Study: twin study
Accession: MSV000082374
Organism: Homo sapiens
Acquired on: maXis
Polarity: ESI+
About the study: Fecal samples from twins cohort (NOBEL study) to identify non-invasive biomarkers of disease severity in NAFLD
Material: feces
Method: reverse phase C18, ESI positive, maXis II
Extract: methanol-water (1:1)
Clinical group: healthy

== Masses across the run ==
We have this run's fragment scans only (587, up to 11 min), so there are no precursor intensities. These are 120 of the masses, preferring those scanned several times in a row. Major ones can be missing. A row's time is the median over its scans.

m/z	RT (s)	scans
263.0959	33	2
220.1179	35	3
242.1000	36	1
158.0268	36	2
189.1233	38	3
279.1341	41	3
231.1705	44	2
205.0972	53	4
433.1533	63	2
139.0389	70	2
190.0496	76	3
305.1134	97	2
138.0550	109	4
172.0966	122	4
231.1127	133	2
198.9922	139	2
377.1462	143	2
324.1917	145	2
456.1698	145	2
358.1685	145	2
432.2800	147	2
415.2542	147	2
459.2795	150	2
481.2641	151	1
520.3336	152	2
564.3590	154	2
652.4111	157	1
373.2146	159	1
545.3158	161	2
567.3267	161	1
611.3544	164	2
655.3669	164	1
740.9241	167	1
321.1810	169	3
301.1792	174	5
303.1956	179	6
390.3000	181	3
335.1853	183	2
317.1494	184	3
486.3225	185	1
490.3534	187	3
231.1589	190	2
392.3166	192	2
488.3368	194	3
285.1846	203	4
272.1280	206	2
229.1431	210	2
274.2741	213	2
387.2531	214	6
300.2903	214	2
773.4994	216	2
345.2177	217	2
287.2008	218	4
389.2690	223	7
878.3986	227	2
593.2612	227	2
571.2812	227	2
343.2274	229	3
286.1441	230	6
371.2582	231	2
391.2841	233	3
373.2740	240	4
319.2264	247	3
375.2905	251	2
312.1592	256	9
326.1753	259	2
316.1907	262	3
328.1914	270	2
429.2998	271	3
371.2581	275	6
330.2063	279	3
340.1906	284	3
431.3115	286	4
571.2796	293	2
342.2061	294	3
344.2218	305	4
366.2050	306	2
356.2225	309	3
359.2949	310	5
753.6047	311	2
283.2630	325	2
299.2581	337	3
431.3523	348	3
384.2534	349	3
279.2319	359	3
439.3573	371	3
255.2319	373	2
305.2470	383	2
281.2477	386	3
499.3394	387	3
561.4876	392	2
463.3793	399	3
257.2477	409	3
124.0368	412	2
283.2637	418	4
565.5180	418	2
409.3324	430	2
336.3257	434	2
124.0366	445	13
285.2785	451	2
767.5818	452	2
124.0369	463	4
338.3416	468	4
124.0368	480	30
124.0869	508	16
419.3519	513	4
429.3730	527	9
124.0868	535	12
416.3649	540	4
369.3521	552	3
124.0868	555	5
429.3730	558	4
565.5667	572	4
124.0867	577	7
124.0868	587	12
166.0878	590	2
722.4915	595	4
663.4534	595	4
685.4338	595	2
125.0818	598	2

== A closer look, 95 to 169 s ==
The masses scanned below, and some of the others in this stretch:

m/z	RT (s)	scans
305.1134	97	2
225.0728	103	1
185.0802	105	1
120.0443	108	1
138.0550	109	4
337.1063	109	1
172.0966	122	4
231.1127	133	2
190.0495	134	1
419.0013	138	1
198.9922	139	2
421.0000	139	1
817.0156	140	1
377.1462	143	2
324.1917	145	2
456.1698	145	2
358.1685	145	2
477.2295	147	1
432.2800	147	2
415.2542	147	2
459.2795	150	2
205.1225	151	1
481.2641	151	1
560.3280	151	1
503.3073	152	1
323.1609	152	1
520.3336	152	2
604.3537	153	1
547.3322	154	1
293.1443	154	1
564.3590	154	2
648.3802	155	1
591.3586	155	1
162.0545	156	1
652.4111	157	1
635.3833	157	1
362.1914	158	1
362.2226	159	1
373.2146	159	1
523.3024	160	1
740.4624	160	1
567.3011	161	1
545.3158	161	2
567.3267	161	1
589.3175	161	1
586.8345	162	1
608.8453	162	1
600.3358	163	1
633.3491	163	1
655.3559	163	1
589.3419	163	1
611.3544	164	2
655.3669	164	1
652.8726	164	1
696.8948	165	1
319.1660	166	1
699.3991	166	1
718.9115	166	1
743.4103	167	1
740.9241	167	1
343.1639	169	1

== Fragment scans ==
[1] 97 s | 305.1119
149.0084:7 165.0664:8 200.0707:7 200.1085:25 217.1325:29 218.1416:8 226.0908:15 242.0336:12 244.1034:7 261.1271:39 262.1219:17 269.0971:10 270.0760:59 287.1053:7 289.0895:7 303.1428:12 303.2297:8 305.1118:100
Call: Best ion formula, uncertain: C15H17N2O5+. This scan alone may not settle the call.

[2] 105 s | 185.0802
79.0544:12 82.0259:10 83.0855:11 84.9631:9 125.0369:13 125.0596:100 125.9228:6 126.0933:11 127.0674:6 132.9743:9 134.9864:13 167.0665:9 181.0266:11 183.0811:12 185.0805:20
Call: Best ion formula, uncertain: C9H13O4+.
Fragment ions:
79.0544 = C6H7+ loss of C3H6O4
83.0855 = C6H11+ loss of C3H2O4
125.0596 = C7H9O2+ loss of C2H4O2
185.0805 = C9H13O4+ (precursor)

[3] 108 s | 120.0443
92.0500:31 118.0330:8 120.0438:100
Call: C7H6NO+; most likely C7H5NO as [M+H]+. No structure assigned.
Possible structures for C7H5NO [M+H]+ (probability):
2-Hydroxybenzonitrile, N#Cc1ccccc1O 7%
4-Hydroxybenzonitrile, N#Cc1ccc(O)cc1 4%
Anthranil, c1ccc2nocc2c1 3%
Benzisoxazole, c1ccc2oncc2c1 3%
none of these 83%
Fragment ions:
92.0500 = C6H6N+ loss of CO
120.0438 = C7H6NO+ (precursor)

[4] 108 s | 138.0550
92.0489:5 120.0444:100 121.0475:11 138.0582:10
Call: Composition C7H8NO2+; not identified further.
Fragment ions:
92.0489 = C6H6N+ loss of CH2O2
120.0444 = C7H6NO+ loss of H2O

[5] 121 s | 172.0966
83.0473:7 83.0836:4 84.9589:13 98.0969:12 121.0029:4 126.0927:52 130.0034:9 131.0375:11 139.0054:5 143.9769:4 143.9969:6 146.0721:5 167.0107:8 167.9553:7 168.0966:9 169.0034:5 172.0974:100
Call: C8H14NO3+; most likely C8H13NO3 as [M+H]+. No structure assigned.

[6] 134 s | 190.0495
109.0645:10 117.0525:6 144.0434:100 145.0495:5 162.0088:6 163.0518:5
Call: C10H8NO3+; most likely C10H7NO3 as [M+H]+. No structure assigned.
Possible structures for C10H7NO3 [M+H]+ (probability):
Kynurenic acid, O=C(O)c1cc(=O)c2ccccc2[nH]1 11%
none of these 89%
Fragment ions:
144.0434 = C9H6NO+ loss of CH2O2

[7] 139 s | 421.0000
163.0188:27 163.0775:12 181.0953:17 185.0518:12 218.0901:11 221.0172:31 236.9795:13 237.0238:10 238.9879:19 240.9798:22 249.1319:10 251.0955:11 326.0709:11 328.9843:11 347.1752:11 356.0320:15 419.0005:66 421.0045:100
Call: No annotation.

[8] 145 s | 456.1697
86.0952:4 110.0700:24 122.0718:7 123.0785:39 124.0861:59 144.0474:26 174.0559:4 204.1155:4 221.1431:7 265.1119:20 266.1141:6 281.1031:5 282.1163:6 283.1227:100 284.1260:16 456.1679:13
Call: Low-mass fragments fit 124.0861 C6H10N3+. Candidate ion formulas, none certain: C22H26N5O4S+, score 0.22.

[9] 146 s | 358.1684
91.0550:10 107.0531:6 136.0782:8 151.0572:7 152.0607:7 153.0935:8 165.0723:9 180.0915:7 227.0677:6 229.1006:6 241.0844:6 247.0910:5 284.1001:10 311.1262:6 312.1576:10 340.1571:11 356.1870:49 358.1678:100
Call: Losses from the precursor: H2O to 340.1571.

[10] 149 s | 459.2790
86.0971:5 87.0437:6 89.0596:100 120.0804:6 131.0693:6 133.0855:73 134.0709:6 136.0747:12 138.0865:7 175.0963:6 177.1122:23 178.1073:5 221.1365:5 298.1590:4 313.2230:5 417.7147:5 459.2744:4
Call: Likely decaethylene glycol, OCCOCCOCCOCCOCCOCCOCCOCCOCCOCCO (C20H42O11, [M+H]+).
Possible structures for C20H42O11 [M+H]+ (probability):
decaethylene glycol, OCCOCCOCCOCCOCCOCCOCCOCCOCCOCCO 82%
none of these 18%
Fragment ions:
87.0437 = C4H7O2+
89.0596 = C4H9O2+ (piece *CCOCCO)
131.0693 = C6H11O3+
133.0855 = C6H13O3+ (piece *CCOCCOCCO)
175.0963 = C8H15O4+
177.1122 = C8H17O4+ (piece *CCOCCOCCOCCO)
221.1365 = C10H21O5+ (piece *CCOCCOCCOCCOCCO)
459.2744 = C20H43O11+ (precursor)

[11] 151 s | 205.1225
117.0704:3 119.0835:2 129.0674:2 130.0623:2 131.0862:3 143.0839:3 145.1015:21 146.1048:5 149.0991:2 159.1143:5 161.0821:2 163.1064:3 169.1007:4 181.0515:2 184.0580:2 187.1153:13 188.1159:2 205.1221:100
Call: C13H17O2+; most likely C13H16O2 as [M+H]+. No structure assigned.

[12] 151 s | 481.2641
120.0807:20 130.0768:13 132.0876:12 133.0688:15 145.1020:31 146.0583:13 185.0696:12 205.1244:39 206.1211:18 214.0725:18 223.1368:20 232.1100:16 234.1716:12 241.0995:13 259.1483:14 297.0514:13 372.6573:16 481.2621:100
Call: Appears at about the same time as scan 10, and the two masses fit one molecule, C20H42O11, as [M+H]+ there and [M+Na]+ here. Going by this scan only: Low-mass fragments fit 120.0807 C8H10N+. Possible markers: 120.0807 (phenylalanine immonium).

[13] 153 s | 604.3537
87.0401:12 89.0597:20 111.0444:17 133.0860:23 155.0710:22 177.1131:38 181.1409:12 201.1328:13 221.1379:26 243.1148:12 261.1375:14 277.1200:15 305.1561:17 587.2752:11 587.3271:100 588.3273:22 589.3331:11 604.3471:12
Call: Composition C26H54NO14+; not identified further. This scan alone may not settle the call.
Fragment ions:
89.0597 = C4H9O2+
111.0444 = C6H7O2+
133.0860 = C6H13O3+
177.1131 = C11H15NO+•
221.1379 = C10H21O5+
243.1148 = C19H15+
277.1200 = C19H17O2+
587.3271 = C26H51O14+ loss of NH3
604.3471 = C26H54NO14+ (precursor)

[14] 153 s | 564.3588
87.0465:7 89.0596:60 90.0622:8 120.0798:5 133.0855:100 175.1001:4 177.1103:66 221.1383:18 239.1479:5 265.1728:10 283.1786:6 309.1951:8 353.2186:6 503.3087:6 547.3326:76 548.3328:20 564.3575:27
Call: Level 3: C24H50O13 | [M+NH4]+ | dodecaethylene glycol or isomer | OCCOCCOCCOCCOCCOCCOCCOCCOCCOCCOCCOCCO.
Fragment ions:
89.0596 = C4H9O2+
133.0855 = C6H13O3+
177.1103 = C8H17O4+
221.1383 = C10H21O5+
547.3326 = C24H51O13+ loss of NH3
564.3575 = C24H54NO13+ (precursor)

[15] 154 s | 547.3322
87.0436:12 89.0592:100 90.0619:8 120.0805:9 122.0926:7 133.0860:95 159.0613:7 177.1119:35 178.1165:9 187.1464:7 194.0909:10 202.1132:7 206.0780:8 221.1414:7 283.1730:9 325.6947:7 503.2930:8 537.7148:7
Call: Comes out with scan 14, and the two masses fit one molecule, C24H50O13, as [M+NH4]+ there and [M+H]+ here. Likely dodecaethylene glycol, OCCOCCOCCOCCOCCOCCOCCOCCOCCOCCOCCOCCO (C24H50O13, [M+H]+).
Possible structures for C24H50O13 [M+H]+ (probability):
dodecaethylene glycol, OCCOCCOCCOCCOCCOCCOCCOCCOCCOCCOCCOCCO 83%
OCCOCCOCCOCCOCCOCCCCOCCOCCOCCOCCOCCOO 5%
none of these 12%
Fragment ions:
87.0436 = C4H7O2+
89.0592 = C4H9O2+ (piece *CCOCCO)
133.0860 = C6H13O3+ (piece *CCOCCOCCO)
177.1119 = C8H17O4+ (piece *CCOCCOCCOCCO)
187.1464 = C14H19+
283.1730 = C12H27O7+ (piece *OCCOCCOCCOCCOCCOCCO)

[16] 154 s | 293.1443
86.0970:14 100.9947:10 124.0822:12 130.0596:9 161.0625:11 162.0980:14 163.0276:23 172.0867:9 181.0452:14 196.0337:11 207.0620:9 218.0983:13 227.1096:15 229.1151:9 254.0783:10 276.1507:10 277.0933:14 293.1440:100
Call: Low-mass fragments fit 86.0970 C5H12N+. Possible markers: 86.0970 (leucine or isoleucine immonium).

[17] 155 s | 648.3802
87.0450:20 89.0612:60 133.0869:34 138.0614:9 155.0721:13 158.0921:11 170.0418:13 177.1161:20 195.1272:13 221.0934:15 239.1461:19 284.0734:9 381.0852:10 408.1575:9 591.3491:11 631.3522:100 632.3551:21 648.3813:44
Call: Composition C28H58NO15+; not identified further. This scan alone may not settle the call.

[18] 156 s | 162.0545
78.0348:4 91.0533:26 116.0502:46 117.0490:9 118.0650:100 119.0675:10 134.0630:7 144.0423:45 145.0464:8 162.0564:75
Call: Level 2: Indole-3-carboxylic acid | C9H7NO2 | [M+H]+ | O=C(O)c1c[nH]c2ccccc12.
Fragment ions:
91.0533 = C7H7+ loss of C2HNO2
118.0650 = C8H8N+ loss of CO2

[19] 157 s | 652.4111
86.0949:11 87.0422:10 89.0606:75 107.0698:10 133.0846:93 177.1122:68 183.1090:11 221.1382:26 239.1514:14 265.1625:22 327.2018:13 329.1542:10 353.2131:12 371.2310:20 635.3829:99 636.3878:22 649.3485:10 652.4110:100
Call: [M+NH4]+ of C28H58O15; best candidate, uncertain: HO-PEG14-OH, OCCOCCOCCOCCOCCOCCOCCOCCOCCOCCOCCOCCOCCOCCO.
Possible structures for C28H58O15 [M+NH4]+ (probability):
HO-PEG14-OH, OCCOCCOCCOCCOCCOCCOCCOCCOCCOCCOCCOCCOCCOCCO 55%
none of these 45%
Fragment ions:
107.0698 = C4H11O3+
133.0846 = C6H13O3+
177.1122 = C8H17O4+
221.1382 = C10H21O5+
239.1514 = C13H21NO3+•
265.1625 = C12H25O6+
327.2018 = C14H31O8+
329.1542 = C23H21O2+
353.2131 = C26H27N+•
635.3829 = C28H59O15+ loss of NH3
652.4110 = C28H62NO15+ (precursor)

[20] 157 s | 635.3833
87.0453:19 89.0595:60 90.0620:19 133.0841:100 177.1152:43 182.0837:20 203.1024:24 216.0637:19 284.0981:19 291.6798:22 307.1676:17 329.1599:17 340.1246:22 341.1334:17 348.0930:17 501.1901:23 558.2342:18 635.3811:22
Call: Appears at about the same time as scan 19, and the two masses fit one molecule, C28H58O15, as [M+NH4]+ there and [M+H]+ here. So this ion is probably C28H59O15+.

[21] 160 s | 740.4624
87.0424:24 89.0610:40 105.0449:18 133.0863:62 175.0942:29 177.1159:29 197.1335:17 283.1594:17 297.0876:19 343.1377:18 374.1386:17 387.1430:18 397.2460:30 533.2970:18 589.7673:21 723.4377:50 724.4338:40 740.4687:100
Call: Low-mass fragments fit 133.0863 C6H13O3+. Possible markers: 133.0863 (polyethylene glycol unit).

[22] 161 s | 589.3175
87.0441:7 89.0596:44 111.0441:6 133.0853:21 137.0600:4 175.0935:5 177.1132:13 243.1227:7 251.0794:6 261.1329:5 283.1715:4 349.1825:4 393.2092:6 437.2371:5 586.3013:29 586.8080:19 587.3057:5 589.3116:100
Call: Low-mass fragments fit 137.0600 C8H9O2+, 111.0441 C6H7O2+, 89.0596 C4H9O2+, 87.0441 C4H7O2+. Possible markers: 89.0596 (polyethylene glycol unit).

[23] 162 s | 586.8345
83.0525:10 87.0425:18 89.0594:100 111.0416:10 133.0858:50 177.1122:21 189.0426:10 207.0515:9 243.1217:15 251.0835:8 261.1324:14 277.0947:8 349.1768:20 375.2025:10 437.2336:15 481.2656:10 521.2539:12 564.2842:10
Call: Low-mass fragments fit 133.0858 C6H13O3+, 89.0594 C4H9O2+. Possible markers: 133.0858 (polyethylene glycol unit), 89.0594 (polyethylene glycol unit).

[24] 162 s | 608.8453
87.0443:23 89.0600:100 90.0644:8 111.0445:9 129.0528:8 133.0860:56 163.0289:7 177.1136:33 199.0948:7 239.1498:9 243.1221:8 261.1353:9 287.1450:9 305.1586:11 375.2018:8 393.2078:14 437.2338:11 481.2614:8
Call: Low-mass fragments fit 133.0860 C6H13O3+, 111.0445 C6H7O2+, 89.0600 C4H9O2+, 87.0443 C4H7O2+. Possible markers: 133.0860 (polyethylene glycol unit), 89.0600 (polyethylene glycol unit).

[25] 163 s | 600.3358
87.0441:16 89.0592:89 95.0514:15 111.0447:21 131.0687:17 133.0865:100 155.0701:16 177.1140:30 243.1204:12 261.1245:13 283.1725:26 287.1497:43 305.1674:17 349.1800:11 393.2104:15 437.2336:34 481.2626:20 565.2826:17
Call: Low-mass fragments fit 155.0701 C8H11O3+, 89.0592 C4H9O2+, 87.0441 C4H7O2+. Possible markers: 89.0592 (polyethylene glycol unit).

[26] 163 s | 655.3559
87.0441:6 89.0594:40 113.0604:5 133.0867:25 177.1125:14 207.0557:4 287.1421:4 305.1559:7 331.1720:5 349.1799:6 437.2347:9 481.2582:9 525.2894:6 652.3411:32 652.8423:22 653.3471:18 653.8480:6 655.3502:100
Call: Low-mass fragments fit 89.0594 C4H9O2+, 87.0441 C4H7O2+. Possible markers: 89.0594 (polyethylene glycol unit).

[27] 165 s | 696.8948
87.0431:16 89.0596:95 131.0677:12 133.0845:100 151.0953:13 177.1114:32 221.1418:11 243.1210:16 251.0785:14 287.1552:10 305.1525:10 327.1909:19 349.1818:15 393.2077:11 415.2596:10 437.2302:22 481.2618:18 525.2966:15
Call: Low-mass fragments fit 89.0596 C4H9O2+, 87.0431 C4H7O2+. Possible markers: 89.0596 (polyethylene glycol unit).

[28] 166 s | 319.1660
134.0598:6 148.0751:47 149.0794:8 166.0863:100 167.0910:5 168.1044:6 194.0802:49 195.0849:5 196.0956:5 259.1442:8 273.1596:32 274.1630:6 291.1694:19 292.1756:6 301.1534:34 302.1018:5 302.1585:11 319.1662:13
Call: C17H23N2O4+; most likely C17H22N2O4 as [M+H]+. No structure assigned.
Fragment ions:
134.0598 = C8H8NO+ loss of C9H15NO3
148.0751 = C9H10NO+ loss of C8H13NO3
166.0863 = C9H12NO2+ loss of C8H11NO2
194.0802 = C10H12NO3+ loss of C7H11NO
196.0956 = C10H14NO3+ loss of C7H9NO
259.1442 = C15H19N2O2+ loss of C2H4O2
273.1596 = C16H21N2O2+ loss of CH2O2
291.1694 = C16H23N2O3+ loss of CO
301.1534 = C17H21N2O3+ loss of H2O
319.1662 = C17H23N2O4+ (precursor)

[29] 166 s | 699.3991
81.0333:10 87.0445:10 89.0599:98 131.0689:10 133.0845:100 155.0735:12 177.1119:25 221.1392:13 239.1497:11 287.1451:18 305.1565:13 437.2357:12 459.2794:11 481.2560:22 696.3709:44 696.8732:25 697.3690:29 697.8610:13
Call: Low-mass fragments fit 89.0599 C4H9O2+, 87.0445 C4H7O2+. Possible markers: 89.0599 (polyethylene glycol unit).

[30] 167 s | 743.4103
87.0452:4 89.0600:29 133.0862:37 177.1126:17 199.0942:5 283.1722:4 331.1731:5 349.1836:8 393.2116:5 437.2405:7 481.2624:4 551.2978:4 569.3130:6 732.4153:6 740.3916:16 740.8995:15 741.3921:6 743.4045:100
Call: Low-mass fragments fit 133.0862 C6H13O3+, 89.0600 C4H9O2+. Possible markers: 133.0862 (polyethylene glycol unit), 89.0600 (polyethylene glycol unit).

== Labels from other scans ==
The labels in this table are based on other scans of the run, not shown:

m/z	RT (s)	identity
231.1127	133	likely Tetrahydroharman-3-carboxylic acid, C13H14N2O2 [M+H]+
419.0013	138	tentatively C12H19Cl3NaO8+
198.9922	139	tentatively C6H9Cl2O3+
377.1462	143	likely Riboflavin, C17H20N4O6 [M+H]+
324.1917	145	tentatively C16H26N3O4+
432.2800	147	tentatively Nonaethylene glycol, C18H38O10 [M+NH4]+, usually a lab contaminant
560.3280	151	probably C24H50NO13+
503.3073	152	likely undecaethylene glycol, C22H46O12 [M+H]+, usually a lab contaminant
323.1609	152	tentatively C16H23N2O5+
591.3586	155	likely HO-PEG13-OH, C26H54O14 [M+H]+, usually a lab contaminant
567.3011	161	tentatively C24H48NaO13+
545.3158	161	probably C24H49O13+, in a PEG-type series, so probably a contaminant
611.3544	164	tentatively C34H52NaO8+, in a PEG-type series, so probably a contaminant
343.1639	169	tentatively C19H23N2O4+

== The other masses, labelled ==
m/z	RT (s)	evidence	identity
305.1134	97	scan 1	tentatively C15H17N2O5+
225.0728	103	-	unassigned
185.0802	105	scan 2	tentatively C9H13O4+
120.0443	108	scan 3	probably C7H5NO [M+H]+
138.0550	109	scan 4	C7H8NO2+
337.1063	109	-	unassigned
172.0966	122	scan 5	probably C8H13NO3 [M+H]+
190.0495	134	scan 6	probably C10H7NO3 [M+H]+
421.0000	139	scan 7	unassigned
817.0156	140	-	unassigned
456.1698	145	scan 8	unassigned
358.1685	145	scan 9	unassigned
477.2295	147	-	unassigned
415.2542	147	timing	probably [M+H]+ of the molecule that gives 432.2800 (tentatively Nonaethylene glycol), usually a lab contaminant
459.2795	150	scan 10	likely decaethylene glycol, C20H42O11 [M+H]+, usually a lab contaminant
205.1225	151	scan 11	probably C13H16O2 [M+H]+
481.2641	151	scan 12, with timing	probably [M+Na]+ of the molecule that gives 459.2795 (likely decaethylene glycol), usually a lab contaminant
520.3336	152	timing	probably [M+NH4]+ of the molecule that gives 503.3073 (likely undecaethylene glycol), usually a lab contaminant
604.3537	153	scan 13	probably C26H54NO14+
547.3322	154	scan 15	likely dodecaethylene glycol, C24H50O13 [M+H]+, usually a lab contaminant
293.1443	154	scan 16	unassigned
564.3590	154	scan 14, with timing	probably [M+NH4]+ of the molecule that gives 547.3322 (likely dodecaethylene glycol), usually a lab contaminant
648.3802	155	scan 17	probably C28H58NO15+
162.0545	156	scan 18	putatively Indole-3-carboxylic acid, C9H7NO2 [M+H]+
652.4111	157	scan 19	tentatively HO-PEG14-OH, C28H58O15 [M+NH4]+, usually a lab contaminant
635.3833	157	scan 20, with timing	probably [M+H]+ of the molecule that gives 652.4111 (tentatively HO-PEG14-OH), usually a lab contaminant
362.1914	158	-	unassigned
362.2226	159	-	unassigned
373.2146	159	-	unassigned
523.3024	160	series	likely a PEG-type polymer or detergent, one of a series with steps of C2H4O
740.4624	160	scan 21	unassigned
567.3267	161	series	likely a PEG-type polymer or detergent, one of a series with steps of C2H4O
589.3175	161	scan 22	unassigned
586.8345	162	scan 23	unassigned
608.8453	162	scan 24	unassigned
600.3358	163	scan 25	unassigned
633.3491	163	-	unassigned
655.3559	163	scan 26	unassigned
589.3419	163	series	likely a PEG-type polymer or detergent, one of a series with steps of C2H4O
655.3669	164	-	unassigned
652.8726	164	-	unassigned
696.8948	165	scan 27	unassigned
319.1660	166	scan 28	probably C17H22N2O4 [M+H]+
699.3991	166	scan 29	unassigned
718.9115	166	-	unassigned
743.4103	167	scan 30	unassigned
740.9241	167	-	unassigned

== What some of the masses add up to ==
- At 147 s, 2 masses probably come from one molecule, tentatively Nonaethylene glycol (C18H38O10), usually a lab contaminant: 432.2800 [M+NH4]+ and 415.2542 [M+H]+.
- At 150 s, 2 masses probably come from one molecule, likely decaethylene glycol (C20H42O11), usually a lab contaminant: 459.2795 [M+H]+ and 481.2641 [M+Na]+.
- At 152 s, 2 masses probably come from one molecule, likely undecaethylene glycol (C22H46O12), usually a lab contaminant: 503.3073 [M+H]+ and 520.3336 [M+NH4]+.
- At 154 s, 2 masses probably come from one molecule, likely dodecaethylene glycol (C24H50O13), usually a lab contaminant: 547.3322 [M+H]+ and 564.3590 [M+NH4]+.
- At 157 s, 2 masses probably come from one molecule, tentatively HO-PEG14-OH (C28H58O15), usually a lab contaminant: 652.4111 [M+NH4]+ and 635.3833 [M+H]+.